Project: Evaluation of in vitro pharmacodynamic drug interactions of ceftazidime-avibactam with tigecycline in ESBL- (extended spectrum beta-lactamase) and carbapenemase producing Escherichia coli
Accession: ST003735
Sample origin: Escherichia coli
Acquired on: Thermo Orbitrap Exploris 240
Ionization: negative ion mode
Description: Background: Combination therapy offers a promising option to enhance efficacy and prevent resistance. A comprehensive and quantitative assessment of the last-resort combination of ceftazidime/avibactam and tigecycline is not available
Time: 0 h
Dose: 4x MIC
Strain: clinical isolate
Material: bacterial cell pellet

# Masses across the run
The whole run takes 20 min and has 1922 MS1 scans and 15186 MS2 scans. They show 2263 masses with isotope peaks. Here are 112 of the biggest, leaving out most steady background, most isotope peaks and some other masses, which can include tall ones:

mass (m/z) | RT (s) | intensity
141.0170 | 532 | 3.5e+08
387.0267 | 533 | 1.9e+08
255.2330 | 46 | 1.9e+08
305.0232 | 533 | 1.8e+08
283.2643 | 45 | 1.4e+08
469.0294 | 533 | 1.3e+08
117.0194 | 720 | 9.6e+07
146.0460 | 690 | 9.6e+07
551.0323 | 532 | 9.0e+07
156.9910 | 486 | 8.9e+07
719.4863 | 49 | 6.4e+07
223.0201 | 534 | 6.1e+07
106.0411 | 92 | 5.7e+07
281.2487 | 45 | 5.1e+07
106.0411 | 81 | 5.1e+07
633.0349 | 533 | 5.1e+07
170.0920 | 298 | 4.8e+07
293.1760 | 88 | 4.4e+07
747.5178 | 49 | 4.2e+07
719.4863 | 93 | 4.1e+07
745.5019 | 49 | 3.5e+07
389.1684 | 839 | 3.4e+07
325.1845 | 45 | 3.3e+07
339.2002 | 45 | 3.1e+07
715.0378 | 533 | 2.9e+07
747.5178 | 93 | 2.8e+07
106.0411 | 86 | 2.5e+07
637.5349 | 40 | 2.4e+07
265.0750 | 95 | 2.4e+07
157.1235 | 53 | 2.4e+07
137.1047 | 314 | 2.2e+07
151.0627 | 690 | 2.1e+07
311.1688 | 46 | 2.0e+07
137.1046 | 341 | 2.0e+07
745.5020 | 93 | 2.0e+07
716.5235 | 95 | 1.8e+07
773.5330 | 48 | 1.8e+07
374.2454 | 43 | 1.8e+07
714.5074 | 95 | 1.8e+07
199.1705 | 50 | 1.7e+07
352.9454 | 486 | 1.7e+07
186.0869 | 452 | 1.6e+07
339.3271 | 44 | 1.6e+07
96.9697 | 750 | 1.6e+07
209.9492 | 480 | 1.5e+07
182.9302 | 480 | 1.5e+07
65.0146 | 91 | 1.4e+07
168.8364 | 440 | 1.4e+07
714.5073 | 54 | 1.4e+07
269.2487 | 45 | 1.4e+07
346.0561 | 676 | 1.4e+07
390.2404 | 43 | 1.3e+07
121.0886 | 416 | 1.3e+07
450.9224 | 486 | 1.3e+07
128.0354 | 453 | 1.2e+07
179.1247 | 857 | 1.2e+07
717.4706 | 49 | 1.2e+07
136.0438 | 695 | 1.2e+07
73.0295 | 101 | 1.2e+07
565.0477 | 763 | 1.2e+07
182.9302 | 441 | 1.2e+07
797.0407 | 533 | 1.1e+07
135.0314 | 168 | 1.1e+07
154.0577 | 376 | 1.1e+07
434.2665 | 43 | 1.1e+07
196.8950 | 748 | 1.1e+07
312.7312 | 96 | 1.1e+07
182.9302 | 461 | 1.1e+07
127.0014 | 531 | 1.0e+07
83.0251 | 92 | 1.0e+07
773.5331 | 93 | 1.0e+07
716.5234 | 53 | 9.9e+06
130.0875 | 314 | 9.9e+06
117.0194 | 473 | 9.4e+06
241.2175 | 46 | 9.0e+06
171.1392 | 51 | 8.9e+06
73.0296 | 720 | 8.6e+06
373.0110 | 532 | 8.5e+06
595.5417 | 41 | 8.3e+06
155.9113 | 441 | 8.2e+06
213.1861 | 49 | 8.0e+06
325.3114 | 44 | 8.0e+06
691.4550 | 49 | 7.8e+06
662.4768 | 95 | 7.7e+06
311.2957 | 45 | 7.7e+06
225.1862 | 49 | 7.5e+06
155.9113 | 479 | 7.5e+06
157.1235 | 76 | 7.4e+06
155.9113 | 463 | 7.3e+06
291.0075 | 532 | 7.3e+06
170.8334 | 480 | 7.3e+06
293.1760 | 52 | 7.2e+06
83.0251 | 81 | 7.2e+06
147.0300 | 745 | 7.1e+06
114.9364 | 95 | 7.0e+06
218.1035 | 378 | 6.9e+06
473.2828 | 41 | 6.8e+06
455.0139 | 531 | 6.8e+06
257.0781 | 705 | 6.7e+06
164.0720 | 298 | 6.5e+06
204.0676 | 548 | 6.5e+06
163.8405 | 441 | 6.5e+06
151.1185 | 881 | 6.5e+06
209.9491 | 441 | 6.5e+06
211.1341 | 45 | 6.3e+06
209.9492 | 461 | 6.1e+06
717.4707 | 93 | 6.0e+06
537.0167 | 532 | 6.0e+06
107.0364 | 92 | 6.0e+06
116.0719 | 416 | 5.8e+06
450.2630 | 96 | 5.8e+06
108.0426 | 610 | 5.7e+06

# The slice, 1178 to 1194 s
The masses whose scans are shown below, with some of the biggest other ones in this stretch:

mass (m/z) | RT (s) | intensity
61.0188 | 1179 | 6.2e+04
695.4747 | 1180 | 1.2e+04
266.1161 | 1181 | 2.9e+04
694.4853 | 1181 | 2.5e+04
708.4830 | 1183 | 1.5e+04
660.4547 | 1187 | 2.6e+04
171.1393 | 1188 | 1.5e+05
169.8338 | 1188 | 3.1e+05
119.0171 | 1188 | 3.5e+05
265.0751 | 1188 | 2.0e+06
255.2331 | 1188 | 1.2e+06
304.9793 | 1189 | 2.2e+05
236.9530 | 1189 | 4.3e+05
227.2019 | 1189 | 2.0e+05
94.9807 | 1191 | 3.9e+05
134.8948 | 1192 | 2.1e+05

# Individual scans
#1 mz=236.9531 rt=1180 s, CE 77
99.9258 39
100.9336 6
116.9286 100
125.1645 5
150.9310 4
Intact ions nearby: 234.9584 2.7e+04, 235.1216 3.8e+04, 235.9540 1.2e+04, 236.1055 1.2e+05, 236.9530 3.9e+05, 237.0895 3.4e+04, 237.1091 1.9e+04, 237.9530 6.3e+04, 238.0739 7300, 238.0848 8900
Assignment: Likely inorganic or metal-containing ion. A better scan would help confirm this.

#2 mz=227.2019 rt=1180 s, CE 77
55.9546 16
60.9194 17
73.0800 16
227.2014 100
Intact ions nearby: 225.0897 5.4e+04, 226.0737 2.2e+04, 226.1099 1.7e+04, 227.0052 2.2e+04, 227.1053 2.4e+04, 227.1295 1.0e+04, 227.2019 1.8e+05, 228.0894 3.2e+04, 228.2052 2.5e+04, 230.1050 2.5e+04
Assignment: The ion is C14H27O2-.

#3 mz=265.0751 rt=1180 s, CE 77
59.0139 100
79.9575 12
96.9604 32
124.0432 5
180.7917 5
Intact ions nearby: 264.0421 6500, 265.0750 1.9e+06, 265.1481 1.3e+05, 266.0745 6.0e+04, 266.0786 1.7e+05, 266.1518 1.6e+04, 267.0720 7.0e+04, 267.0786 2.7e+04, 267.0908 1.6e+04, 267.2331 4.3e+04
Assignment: C10H17O6S-; most likely C10H18O6S as [M-H]-. No structure assigned. A better scan would help confirm this.
Peak formulas, by exact mass: 59.0139 = C2H3O2-; 96.9604 = HO4S-

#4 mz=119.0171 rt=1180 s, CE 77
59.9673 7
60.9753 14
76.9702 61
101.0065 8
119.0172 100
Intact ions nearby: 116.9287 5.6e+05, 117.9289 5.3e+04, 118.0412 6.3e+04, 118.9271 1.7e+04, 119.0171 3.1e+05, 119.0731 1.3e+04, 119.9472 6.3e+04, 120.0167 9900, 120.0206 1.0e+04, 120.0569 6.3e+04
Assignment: Best ion formula, uncertain: C4H7O2S-. Likely class: Sulfonyls.
Peak formulas, by exact mass: 60.9753 = CHOS- (loss of C3H6O); 76.9702 = CHO2S- (loss of C3H6); 101.0065 = C4H5OS- (loss of H2O); 119.0172 = C4H7O2S- precursor

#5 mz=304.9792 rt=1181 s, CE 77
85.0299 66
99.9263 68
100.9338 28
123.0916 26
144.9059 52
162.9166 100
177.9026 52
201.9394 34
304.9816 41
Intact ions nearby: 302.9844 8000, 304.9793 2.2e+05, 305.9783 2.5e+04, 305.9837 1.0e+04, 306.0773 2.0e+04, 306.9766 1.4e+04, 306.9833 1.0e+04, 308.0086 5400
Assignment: Likely inorganic or metal-containing ion.

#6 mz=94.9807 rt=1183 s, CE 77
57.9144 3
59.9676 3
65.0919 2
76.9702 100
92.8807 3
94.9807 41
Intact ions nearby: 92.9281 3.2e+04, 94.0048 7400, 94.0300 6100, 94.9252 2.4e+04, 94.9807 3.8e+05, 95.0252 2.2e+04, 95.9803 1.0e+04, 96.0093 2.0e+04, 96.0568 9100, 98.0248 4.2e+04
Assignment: The ion is CH3O3S-. A better scan would help confirm this.
Peak formulas, by exact mass: 76.9702 = CHO2S- (loss of H2O); 94.9807 = CH3O3S- precursor
Candidates for CH4O3S [M-H]-, with the chance of each: C=S(=O)(O)O (5%); Methanesulfonic acid, CS(=O)(=O)O (5%); none of these (90%)

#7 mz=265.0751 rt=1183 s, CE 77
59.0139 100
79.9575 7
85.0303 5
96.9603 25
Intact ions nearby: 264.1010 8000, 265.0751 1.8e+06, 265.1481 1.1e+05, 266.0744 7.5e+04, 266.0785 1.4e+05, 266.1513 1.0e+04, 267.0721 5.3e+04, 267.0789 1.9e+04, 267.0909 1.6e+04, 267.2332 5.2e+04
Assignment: The ion is C10H17O6S-. A better scan would help confirm this.
Peak formulas, by exact mass: 59.0139 = C2H3O2-; 85.0303 = C4H5O2-; 96.9603 = HO4S-

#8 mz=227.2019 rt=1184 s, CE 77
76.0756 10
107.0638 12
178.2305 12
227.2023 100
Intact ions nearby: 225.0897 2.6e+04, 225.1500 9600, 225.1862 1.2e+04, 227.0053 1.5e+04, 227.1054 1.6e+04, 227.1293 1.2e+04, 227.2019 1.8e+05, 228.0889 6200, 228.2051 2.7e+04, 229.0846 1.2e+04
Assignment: The ion is C14H27O2-.

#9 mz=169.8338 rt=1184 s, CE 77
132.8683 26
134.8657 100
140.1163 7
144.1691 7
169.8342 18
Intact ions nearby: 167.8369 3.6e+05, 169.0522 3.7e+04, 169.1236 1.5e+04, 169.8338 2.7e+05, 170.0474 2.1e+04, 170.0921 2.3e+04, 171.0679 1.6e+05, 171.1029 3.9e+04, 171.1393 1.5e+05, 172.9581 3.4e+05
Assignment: Likely inorganic or metal-containing ion.

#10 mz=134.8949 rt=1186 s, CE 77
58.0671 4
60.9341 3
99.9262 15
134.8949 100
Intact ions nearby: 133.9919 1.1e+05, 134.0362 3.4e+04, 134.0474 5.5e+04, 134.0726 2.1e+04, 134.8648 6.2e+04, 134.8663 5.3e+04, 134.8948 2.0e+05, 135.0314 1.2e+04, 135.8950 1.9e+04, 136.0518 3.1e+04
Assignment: Likely inorganic or metal-containing ion. A better scan would help confirm this.

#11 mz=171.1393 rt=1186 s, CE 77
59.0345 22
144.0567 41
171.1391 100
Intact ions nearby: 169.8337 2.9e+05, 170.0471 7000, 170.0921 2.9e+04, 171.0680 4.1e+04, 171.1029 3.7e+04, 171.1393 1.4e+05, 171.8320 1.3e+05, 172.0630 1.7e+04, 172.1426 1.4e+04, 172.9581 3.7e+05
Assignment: The ion is C10H19O2-. A better scan would help confirm this.

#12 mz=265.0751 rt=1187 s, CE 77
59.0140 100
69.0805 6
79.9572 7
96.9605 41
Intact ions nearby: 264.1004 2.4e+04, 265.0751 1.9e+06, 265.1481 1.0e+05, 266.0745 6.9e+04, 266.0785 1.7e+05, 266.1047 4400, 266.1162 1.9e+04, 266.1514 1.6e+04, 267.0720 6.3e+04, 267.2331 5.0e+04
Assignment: The ion is C10H17O6S-. A better scan would help confirm this.
Peak formulas, by exact mass: 59.0140 = C2H3O2-; 96.9605 = HO4S-

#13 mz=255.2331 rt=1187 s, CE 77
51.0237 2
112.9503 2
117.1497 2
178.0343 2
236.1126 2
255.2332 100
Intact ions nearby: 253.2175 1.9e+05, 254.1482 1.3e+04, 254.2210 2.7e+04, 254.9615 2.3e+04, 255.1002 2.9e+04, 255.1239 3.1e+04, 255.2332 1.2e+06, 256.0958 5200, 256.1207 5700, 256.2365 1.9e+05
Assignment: Best ion formula, uncertain: C16H31O2-.

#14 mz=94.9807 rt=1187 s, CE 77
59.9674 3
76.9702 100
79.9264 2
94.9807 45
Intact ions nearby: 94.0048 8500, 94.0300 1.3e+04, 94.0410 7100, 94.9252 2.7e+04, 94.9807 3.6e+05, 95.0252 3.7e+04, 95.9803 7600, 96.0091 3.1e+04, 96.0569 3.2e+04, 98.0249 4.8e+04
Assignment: The ion is CH3O3S-. A better scan would help confirm this.
Peak formulas, by exact mass: 76.9702 = CHO2S- (loss of H2O); 94.9807 = CH3O3S- precursor
Candidates for CH4O3S [M-H]-, with the chance of each: Methanesulfonic acid, CS(=O)(=O)O (23%); C=S(=O)(O)O (5%); hydroxymethanesulfinic acid, O=S(O)CO (3%); none of these (69%)

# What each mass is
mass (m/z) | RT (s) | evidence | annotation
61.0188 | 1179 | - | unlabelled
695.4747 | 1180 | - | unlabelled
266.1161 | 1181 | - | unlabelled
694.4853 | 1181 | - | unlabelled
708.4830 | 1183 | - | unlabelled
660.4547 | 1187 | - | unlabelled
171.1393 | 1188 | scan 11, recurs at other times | probably C10H19O2- (perhaps background, or a peak's tail)
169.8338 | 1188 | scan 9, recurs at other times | probably an inorganic or metal-containing ion (perhaps background, or a peak's tail)
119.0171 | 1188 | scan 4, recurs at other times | tentatively C4H7O2S- (perhaps background, or a peak's tail)
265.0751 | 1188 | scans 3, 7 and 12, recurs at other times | probably C10H18O6S [M-H]- (perhaps background, or a peak's tail)
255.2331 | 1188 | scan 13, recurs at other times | tentatively C16H31O2- (perhaps background, or a peak's tail)
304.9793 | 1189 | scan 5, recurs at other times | probably an inorganic or metal-containing ion (perhaps background, or a peak's tail)
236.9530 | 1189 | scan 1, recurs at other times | probably an inorganic or metal-containing ion (perhaps background, or a peak's tail)
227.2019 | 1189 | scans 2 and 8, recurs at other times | probably C14H27O2- (perhaps background, or a peak's tail)
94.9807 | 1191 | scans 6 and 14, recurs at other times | probably CH3O3S- (perhaps background, or a peak's tail)
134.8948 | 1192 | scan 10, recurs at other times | probably an inorganic or metal-containing ion (perhaps background, or a peak's tail)